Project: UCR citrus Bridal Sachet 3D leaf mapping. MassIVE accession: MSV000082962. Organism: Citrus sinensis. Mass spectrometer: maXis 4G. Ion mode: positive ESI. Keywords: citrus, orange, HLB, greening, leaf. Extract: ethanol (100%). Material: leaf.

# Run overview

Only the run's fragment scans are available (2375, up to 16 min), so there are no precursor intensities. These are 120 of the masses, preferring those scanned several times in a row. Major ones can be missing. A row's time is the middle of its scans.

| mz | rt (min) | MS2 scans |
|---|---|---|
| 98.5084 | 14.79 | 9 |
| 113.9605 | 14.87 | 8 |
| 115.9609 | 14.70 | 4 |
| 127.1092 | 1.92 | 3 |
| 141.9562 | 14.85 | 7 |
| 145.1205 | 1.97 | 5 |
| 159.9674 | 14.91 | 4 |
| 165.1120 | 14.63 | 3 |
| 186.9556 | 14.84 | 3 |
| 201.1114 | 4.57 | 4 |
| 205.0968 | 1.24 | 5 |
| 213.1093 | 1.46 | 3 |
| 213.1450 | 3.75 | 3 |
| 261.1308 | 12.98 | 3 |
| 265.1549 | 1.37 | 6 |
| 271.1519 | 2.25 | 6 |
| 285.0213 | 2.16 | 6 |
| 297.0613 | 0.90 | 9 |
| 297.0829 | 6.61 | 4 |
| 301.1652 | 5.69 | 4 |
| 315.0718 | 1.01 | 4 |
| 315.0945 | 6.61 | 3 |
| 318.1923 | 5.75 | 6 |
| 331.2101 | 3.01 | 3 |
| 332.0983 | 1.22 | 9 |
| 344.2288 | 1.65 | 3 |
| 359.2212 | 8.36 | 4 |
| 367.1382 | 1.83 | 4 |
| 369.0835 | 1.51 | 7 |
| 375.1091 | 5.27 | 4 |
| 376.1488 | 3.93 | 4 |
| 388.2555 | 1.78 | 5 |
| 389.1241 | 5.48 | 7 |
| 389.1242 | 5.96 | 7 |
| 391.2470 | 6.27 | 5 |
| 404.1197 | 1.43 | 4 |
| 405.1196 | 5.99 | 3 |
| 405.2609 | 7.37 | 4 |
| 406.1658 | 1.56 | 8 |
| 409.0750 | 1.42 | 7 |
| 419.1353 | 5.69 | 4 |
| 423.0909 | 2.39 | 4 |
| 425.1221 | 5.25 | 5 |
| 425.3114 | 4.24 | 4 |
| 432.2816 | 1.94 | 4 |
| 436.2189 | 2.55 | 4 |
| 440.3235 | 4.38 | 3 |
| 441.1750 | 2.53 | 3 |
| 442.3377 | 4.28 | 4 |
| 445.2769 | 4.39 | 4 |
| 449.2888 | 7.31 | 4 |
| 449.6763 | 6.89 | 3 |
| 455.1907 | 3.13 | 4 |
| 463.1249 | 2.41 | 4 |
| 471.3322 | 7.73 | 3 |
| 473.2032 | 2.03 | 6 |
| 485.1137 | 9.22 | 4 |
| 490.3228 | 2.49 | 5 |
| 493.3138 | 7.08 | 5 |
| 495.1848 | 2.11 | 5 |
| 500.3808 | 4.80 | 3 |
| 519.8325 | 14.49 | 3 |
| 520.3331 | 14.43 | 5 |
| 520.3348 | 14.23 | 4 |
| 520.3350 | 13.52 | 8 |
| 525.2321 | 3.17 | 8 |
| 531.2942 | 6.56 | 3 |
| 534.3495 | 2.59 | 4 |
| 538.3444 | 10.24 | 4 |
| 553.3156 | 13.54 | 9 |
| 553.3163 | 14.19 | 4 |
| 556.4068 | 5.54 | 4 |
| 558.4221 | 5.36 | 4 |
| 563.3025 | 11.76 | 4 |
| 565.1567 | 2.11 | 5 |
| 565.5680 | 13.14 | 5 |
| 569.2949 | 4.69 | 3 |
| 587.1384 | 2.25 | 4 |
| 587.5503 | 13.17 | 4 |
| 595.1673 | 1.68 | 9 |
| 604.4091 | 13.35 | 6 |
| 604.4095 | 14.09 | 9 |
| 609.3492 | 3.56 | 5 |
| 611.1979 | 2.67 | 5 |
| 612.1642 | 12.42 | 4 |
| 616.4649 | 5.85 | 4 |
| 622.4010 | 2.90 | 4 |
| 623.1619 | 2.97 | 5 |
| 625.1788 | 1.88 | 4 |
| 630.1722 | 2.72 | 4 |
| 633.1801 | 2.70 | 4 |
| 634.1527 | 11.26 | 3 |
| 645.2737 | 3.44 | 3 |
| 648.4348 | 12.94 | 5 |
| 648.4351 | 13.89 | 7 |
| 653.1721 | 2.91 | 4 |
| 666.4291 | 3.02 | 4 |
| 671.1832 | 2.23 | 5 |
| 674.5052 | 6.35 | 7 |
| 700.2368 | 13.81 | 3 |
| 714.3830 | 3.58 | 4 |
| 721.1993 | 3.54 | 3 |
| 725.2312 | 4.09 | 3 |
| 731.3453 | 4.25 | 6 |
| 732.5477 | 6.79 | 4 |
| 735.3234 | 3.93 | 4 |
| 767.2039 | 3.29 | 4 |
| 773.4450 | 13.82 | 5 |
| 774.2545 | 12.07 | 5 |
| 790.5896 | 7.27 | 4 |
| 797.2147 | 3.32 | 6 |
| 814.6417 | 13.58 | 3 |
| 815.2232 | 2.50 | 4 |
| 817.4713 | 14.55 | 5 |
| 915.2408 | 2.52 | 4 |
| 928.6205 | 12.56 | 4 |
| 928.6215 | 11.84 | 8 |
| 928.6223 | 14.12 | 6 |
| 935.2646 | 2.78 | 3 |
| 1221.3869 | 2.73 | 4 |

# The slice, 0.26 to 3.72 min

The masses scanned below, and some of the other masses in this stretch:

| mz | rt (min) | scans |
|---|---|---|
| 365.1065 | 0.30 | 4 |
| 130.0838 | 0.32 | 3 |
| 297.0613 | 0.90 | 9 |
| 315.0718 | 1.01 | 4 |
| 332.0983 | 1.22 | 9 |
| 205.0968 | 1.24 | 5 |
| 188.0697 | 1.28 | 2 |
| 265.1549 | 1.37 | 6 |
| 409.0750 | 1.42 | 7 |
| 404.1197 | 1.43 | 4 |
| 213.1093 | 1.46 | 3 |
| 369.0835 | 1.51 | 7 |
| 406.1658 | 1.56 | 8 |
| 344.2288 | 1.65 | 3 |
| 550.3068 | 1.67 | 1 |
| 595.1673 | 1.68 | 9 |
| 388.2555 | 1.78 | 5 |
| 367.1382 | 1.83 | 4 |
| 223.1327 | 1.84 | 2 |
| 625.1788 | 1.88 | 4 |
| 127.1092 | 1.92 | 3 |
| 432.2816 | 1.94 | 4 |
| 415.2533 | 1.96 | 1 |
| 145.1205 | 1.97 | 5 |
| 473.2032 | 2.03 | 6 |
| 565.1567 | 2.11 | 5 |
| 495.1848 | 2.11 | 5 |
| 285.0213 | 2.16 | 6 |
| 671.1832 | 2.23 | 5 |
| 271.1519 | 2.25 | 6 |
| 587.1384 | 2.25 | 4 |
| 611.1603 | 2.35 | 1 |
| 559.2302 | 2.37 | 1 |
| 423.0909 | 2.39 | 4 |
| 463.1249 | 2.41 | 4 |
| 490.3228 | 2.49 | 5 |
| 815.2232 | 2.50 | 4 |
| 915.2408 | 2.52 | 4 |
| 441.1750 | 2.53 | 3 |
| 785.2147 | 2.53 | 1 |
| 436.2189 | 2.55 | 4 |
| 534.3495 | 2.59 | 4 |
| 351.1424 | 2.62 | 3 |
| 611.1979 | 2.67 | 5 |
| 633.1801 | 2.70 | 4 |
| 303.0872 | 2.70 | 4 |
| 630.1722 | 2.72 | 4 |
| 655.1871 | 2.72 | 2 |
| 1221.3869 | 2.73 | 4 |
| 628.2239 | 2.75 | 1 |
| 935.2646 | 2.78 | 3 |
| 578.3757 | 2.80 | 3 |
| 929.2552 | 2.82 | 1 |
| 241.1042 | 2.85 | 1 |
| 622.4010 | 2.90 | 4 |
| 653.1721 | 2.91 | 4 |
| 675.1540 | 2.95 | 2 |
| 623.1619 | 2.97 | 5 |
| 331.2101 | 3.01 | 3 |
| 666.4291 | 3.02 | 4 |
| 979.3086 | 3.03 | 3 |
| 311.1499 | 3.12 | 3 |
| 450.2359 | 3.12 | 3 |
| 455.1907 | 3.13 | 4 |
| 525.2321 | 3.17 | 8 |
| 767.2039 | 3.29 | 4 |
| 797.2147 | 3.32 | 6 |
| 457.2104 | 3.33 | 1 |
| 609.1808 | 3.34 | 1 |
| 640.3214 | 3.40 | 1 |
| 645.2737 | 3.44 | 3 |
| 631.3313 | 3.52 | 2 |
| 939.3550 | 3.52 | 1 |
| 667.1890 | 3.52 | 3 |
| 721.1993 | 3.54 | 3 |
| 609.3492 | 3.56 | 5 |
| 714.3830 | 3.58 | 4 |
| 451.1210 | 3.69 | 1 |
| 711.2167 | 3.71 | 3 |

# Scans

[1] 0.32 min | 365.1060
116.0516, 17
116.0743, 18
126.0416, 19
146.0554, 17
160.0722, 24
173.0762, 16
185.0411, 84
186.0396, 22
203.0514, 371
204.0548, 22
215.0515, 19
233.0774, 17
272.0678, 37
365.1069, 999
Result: Composition C12H22NaO11+; not identified further. Estimated probability 0.94.
Peak assignments: 173.0762 C6H14NaO4+; 185.0411 C6H10NaO5+; 203.0514 C6H12NaO6+; 215.0515 C7H12NaO6+

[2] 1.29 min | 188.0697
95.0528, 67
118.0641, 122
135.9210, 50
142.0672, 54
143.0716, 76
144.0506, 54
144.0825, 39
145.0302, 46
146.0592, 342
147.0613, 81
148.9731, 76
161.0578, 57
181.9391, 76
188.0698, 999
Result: Composition C11H10NO2+; not identified further. Estimated probability 0.97.
Peak assignments: 118.0641 C8H8N+ loss of C3H2O2; 146.0592 C9H8NO+ loss of C2H2O; 161.0578 C10H9O2+ loss of HCN; 188.0698 C11H10NO2+ (precursor)

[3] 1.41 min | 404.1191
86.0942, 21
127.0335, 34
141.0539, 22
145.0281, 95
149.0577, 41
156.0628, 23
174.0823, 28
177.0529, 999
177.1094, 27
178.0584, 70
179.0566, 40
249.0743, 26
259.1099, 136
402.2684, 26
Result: Composition C16H22NO11+; not identified further. This ion alone may not settle the call. Estimated probability 0.95.
Peak assignments: 145.0281 C9H5O2+; 149.0577 C9H9O2+; 177.0529 C10H9O3+

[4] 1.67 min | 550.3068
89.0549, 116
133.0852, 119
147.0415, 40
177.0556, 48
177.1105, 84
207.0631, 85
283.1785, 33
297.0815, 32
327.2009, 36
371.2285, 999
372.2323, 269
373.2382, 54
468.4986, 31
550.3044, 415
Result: Composition C22H48NO14+; not identified further. Estimated probability 0.97. Class: Organooxygen compounds.
Peak assignments: 133.0852 C6H13O3+; 177.0556 C10H9O3+; 177.1105 C8H17O4+; 207.0631 C11H11O4+; 550.3044 C22H48NO14+ (precursor)

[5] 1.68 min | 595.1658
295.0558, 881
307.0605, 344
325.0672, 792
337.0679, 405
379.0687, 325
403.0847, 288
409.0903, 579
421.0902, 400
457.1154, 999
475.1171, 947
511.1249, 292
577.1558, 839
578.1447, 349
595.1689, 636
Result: Composition C27H31O15+; not identified further. Estimated probability 1.00.
Peak assignments: 307.0605 C18H11O5+; 325.0672 C18H13O6+; 337.0679 C19H13O6+; 379.0687 C10H19O15+; 403.0847 C16H19O12+; 475.1171 C23H23O11+; 511.1249 C26H23O11+; 577.1558 C27H29O14+ loss of H2O; 595.1689 C27H31O15+ (precursor)

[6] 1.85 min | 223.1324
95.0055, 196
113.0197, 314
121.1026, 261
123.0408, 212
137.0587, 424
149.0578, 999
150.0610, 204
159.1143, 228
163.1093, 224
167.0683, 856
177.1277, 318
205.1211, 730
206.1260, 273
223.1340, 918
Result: Composition C13H19O3+; not identified further. Estimated probability 0.98.
Peak assignments: 137.0587 C8H9O2+ loss of C5H10O; 149.0578 C9H9O2+ loss of C4H10O; 167.0683 C9H11O3+ loss of C4H8; 177.1277 C12H17O+ loss of CH2O2; 205.1211 C13H17O2+ loss of H2O; 223.1340 C13H19O3+ (precursor)

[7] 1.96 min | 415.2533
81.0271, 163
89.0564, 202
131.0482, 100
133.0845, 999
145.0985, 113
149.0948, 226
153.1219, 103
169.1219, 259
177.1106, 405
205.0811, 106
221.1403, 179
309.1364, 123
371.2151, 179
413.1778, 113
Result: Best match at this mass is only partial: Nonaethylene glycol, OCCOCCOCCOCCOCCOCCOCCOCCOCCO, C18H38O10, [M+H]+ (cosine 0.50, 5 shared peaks).

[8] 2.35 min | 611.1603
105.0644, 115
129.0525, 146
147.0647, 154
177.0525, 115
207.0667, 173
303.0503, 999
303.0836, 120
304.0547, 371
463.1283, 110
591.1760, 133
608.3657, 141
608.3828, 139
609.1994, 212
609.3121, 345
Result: Composition C27H31O16+; not identified further. Estimated probability 0.99.
Peak assignments: 147.0647 C6H11O4+; 177.0525 C10H9O3+; 303.0503 C15H11O7+; 303.0836 C16H15O6+

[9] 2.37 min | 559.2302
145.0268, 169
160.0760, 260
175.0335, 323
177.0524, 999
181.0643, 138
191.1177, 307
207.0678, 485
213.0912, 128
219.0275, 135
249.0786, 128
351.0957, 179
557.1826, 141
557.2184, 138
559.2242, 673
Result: C28H35N2O10+; most likely C28H34N2O10 as [M+H]+. No structure assigned. A better scan would help confirm this. Estimated probability 0.75.
Peak assignments: 145.0268 C9H5O2+; 160.0760 C10H10NO+; 175.0335 C5H7N2O5+; 177.0524 C10H9O3+; 181.0643 C13H9O+; 191.1177 C11H15N2O+; 213.0912 C14H13O2+; 219.0275 C11H7O5+; 351.0957 C19H15N2O5+
Ranked candidates for C28H34N2O10 [M+H]+: CNCCc1c[nH]c2ccc(OC3OC(COC(=O)C=Cc4cc(OC)c(O)c(OC)c4)C(O)C(O)C3O)cc12 (in silico), p=0.12; not listed, p=0.88

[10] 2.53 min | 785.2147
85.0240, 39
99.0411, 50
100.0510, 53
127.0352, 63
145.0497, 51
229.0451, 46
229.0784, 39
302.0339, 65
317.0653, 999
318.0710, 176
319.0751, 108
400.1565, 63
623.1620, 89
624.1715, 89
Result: C34H41O21+; most likely C34H40O21 as [M+H]+. No structure assigned. Estimated probability 0.90.
Peak assignments: 145.0497 C6H9O4+; 317.0653 C16H13O7+

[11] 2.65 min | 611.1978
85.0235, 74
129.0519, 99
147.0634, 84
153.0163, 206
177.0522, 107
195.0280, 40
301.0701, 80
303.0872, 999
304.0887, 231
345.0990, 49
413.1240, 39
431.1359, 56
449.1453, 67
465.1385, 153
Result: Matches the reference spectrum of Hesperidin. Formula C28H34O15, ion [M+H]+, structure COc1ccc(C2CC(=O)c3c(O)cc(OC4OC(COC5OC(C)C(O)C(O)C5O)C(O)C(O)C4O)cc3O2)cc1O. The isomer Neohesperidin (COc1ccc(C2CC(=O)c3c(O)cc(OC4OC(CO)C(O)C(O)C4OC4OC(C)C(O)C(O)C4O)cc3O2)cc1O) fits about as well.
Peak assignments: 153.0163 C7H5O4+; 195.0280 C9H7O5+; 301.0701 C16H13O6+; 303.0872 C16H15O6+; 345.0990 C11H21O12+; 449.1453 C22H25O10+; 465.1385 C22H25O11+

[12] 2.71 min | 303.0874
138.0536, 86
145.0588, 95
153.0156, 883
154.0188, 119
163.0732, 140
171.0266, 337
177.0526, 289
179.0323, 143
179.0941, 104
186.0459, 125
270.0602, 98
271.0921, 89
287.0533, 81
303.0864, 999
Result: C16H15O6+; most likely C16H14O6 as [M+H]+. No structure assigned.

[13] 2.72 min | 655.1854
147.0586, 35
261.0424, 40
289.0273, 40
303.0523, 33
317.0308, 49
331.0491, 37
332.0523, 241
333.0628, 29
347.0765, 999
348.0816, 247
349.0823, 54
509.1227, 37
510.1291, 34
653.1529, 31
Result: Composition C29H35O17+; not identified further. Estimated probability 1.00. Class: Flavonoids.
Peak assignments: 261.0424 C6H13O11+; 347.0765 C17H15O8+

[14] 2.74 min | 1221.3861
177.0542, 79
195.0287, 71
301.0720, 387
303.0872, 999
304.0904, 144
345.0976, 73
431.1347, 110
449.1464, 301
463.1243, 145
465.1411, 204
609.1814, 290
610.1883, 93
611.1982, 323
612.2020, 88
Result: Appears at about the same time as scan 11, and together they fit one molecule, C28H34O15, as [M+H]+ there and [2M+H]+ here. That would make the ion C56H69O30+.
Peak assignments: 177.0542 C10H9O3+; 195.0287 C9H7O5+; 301.0720 C16H13O6+; 303.0872 C16H15O6+; 345.0976 C18H17O7+

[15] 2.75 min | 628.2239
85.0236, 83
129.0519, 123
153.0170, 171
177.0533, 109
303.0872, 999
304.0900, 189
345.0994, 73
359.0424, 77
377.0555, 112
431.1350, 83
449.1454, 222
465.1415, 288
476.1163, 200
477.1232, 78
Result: Elutes with scan 11, and the two masses fit one molecule, C28H34O15, as [M+H]+ there and [M+NH4]+ here. The ion is then C28H38NO15+.
Peak assignments: 153.0170 C7H5O4+; 177.0533 C10H9O3+; 303.0872 C16H15O6+; 345.0994 C11H21O12+; 359.0424 C10H15O14+; 377.0555 C10H17O15+; 477.1232 C19H25O14+

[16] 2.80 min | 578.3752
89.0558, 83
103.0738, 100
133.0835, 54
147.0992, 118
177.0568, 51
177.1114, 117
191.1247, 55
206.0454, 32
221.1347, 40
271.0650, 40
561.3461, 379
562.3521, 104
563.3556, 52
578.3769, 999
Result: C25H56NO13+; most likely C25H52O13 as [M+NH4]+. No structure assigned. Estimated probability 0.94. Class: Organooxygen compounds.
Peak assignments: 103.0738 C5H11O2+; 177.1114 C8H17O4+; 206.0454 C10H8NO4+; 271.0650 C8H15O10+; 561.3461 C25H53O13+ loss of NH3; 578.3769 C25H56NO13+ (precursor)
Ranked candidates for C25H52O13 [M+NH4]+: COCCOCCOCCOCCOCCOCCOCCOCCOCCOCCOCCOCCO, p=0.53; not listed, p=0.47

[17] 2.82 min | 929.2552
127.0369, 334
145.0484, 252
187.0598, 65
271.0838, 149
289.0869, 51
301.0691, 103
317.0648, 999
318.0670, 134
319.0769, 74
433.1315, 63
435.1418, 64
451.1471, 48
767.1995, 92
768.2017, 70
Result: Composition C40H49O25+; not identified further. Estimated probability 0.95.
Peak assignments: 145.0484 C6H9O4+; 187.0598 C8H11O5+; 289.0869 C19H13O3+; 301.0691 C16H13O6+; 317.0648 C16H13O7+; 433.1315 C18H25O12+; 435.1418 C25H23O7+; 767.1995 C34H39O20+

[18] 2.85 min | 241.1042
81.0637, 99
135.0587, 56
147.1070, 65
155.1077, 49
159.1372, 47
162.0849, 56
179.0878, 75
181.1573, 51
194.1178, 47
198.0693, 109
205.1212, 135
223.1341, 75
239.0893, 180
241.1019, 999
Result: Composition C10H18NaO5+; not identified further. This ion alone may not settle the call.

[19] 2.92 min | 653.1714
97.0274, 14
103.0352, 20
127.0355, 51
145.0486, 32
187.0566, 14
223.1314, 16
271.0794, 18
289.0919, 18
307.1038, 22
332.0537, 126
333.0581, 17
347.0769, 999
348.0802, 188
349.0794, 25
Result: Composition C29H33O17+; not identified further. Estimated probability 1.00.
Peak assignments: 347.0769 C17H15O8+

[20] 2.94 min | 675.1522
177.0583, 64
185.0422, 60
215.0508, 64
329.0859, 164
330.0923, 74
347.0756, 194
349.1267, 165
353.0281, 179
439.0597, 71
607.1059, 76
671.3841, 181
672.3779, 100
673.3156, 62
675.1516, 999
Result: Composition C29H32NaO17+; not identified further. Estimated probability 0.92.
Peak assignments: 215.0508 C7H12NaO6+; 439.0597 C20H16NaO10+; 675.1516 C29H32NaO17+ (precursor)

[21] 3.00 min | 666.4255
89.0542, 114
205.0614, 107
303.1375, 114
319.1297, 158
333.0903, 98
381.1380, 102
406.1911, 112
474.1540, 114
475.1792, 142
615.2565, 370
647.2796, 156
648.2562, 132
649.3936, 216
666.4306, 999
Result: Ion formula probably C29H64NO15+. A better scan would help confirm this.

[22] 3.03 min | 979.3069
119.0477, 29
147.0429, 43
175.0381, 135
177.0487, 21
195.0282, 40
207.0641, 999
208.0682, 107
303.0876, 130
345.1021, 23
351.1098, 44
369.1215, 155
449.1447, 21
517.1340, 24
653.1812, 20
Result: Composition C45H55O24+; not identified further. Estimated probability 0.99.
Peak assignments: 147.0429 C9H7O2+; 175.0381 C10H7O3+; 207.0641 C11H11O4+; 303.0876 C16H15O6+; 351.1098 C10H23O13+

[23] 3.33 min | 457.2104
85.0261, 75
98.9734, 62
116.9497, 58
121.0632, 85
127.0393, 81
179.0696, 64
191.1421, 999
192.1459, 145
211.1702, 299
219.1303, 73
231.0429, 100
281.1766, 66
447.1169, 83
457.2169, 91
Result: Ion formula probably C22H33O10+. A better scan would help confirm this. Estimated probability 0.82.
Peak assignments: 121.0632 C8H9O+; 127.0393 C6H7O3+; 179.0696 C10H11O3+; 191.1421 C13H19O+; 211.1702 C13H23O2+

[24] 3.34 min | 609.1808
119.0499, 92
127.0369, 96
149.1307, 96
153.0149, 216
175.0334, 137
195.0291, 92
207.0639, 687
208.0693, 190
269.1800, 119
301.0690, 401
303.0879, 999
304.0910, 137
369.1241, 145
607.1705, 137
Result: Composition C28H33O15+; not identified further. Estimated probability 0.93.
Peak assignments: 119.0499 C8H7O+; 127.0369 C6H7O3+; 149.1307 C11H17+; 195.0291 C9H7O5+; 207.0639 C11H11O4+; 301.0690 C16H13O6+; 303.0879 C16H15O6+

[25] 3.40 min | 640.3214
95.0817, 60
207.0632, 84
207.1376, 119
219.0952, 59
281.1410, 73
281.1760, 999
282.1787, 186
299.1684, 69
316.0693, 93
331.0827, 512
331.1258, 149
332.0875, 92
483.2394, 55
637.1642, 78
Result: Formula candidates: C34H46N3O9+ 0.08.

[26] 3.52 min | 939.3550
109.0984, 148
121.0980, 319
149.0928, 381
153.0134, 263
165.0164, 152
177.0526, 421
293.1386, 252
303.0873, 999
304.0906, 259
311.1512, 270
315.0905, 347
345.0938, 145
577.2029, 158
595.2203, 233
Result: C44H59O22+; most likely C44H58O22 as [M+H]+. No structure assigned. A better scan would help confirm this. Estimated probability 0.74.
Peak assignments: 165.0164 C8H5O4+; 177.0526 C10H9O3+; 293.1386 C16H21O5+; 303.0873 C16H15O6+; 315.0905 C10H19O11+; 345.0938 C18H17O7+; 577.2029 C32H33O10+

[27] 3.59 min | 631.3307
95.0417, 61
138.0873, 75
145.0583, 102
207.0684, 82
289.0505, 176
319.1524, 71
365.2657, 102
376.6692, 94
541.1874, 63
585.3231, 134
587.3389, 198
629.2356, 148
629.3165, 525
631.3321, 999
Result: Precursor loses CO2 to 587.3389, CH2O2 to 585.3231.

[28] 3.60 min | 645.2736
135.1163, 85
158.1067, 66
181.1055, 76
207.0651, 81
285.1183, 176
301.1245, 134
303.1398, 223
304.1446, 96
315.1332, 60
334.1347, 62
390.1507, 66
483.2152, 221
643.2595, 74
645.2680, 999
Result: Precursor loses C6H10O5 to 483.2152. Low-mass fragments fit 135.1163 C10H15+.

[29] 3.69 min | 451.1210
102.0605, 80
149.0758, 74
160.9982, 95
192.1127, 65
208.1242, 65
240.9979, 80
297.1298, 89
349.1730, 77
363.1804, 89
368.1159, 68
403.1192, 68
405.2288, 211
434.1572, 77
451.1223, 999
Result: Precursor loses CH4S to 403.1192.

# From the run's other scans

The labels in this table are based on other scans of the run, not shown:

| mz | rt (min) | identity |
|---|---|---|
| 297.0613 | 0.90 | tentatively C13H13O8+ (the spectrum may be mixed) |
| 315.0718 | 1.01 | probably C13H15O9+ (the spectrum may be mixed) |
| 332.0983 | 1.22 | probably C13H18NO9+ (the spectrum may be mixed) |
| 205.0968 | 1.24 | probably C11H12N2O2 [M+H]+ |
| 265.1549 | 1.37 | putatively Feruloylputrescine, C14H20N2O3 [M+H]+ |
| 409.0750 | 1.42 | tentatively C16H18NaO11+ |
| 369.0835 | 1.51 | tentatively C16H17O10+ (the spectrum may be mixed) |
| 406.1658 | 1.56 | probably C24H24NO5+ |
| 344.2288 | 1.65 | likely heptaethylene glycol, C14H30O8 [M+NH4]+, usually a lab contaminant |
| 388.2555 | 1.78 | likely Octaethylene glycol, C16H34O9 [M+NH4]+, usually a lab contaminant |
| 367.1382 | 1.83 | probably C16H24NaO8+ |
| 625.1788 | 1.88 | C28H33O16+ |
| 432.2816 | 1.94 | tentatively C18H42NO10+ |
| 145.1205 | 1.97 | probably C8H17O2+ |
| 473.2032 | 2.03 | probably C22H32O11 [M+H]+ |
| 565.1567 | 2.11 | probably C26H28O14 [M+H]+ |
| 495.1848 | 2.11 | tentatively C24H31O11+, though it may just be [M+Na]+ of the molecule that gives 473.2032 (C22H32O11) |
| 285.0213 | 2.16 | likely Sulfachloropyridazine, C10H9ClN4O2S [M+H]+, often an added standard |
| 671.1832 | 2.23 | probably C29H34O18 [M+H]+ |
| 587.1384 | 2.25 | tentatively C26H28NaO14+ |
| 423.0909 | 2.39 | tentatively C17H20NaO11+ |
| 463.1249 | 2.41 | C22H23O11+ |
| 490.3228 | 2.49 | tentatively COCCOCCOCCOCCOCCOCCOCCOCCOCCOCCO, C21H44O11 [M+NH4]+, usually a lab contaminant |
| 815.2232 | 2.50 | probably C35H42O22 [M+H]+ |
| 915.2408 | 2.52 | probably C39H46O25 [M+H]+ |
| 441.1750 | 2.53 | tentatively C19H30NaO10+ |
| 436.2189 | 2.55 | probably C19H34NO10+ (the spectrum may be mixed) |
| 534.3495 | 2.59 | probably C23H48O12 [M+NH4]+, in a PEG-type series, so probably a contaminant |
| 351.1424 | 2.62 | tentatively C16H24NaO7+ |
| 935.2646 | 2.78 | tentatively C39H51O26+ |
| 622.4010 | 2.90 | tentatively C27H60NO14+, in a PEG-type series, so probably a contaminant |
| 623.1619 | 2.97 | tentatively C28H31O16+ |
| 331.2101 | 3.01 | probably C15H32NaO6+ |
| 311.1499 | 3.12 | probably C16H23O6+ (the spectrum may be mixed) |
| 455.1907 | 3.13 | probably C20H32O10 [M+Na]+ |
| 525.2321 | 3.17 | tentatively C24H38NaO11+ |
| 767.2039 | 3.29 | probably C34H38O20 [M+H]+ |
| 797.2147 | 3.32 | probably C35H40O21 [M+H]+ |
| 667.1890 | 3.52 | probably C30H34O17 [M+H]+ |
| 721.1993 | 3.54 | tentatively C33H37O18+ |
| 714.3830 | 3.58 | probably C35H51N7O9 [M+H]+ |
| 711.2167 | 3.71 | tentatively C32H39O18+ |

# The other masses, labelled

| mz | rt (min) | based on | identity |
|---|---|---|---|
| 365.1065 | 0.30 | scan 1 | C12H22NaO11+ |
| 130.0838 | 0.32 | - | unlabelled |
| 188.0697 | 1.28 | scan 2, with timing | probably [M+H-NH3]+ of the molecule that gives 205.0968 (C11H12N2O2) |
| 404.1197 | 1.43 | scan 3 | probably C16H22NO11+ |
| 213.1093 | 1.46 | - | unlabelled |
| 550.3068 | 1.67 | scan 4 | C22H48NO14+ |
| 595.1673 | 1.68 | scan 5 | C27H31O15+ |
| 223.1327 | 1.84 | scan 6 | C13H19O3+ |
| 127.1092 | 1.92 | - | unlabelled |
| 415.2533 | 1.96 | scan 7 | unlabelled |
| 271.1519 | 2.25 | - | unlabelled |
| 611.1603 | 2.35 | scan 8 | C27H31O16+ |
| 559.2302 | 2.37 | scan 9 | probably C28H34N2O10 [M+H]+ |
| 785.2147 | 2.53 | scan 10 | probably C34H40O21 [M+H]+ |
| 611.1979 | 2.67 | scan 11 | putatively Hesperidin or an isomer, C28H34O15 [M+H]+ |
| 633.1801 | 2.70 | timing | probably [M+Na]+ of the molecule that gives 611.1979 (putatively Hesperidin or an isomer) |
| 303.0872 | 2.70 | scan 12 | probably C16H14O6 [M+H]+ |
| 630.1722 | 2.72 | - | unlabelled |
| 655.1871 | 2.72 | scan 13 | C29H35O17+ |
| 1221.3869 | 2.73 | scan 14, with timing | probably [2M+H]+ of the molecule that gives 611.1979 (putatively Hesperidin or an isomer) |
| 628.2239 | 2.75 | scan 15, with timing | probably [M+NH4]+ of the molecule that gives 611.1979 (putatively Hesperidin or an isomer) |
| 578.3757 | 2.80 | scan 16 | probably C25H52O13 [M+NH4]+, in a PEG-type series, so probably a contaminant |
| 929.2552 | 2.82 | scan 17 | C40H49O25+ |
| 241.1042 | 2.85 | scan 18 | probably C10H18NaO5+ |
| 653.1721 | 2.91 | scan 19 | C29H33O17+ |
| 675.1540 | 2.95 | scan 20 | C29H32NaO17+ |
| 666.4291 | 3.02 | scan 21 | tentatively C29H64NO15+, in a PEG-type series, so probably a contaminant |
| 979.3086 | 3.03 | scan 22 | C45H55O24+ |
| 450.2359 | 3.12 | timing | probably [M+NH4]+ of the molecule that gives 455.1907 (C20H32O10) |
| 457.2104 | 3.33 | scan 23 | tentatively C22H33O10+ |
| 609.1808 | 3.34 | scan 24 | C28H33O15+ |
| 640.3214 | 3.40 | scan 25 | unlabelled |
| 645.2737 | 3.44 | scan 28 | unlabelled |
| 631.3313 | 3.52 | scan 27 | unlabelled |
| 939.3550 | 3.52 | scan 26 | probably C44H58O22 [M+H]+ |
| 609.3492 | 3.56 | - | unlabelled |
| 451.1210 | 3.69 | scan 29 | unlabelled |

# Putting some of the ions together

- At 1.24 min, 2 masses probably come from one molecule, C11H12N2O2: 205.0968 [M+H]+ and 188.0697 [M+H-NH3]+.
- At 2.67 min, 4 masses probably come from one molecule, putatively Hesperidin or an isomer (C28H34O15): 611.1979 [M+H]+, 633.1801 [M+Na]+, 628.2239 [M+NH4]+ and 1221.3869 [2M+H]+.
- At 3.13 min, 2 masses probably come from one molecule, C20H32O10: 455.1907 [M+Na]+ and 450.2359 [M+NH4]+.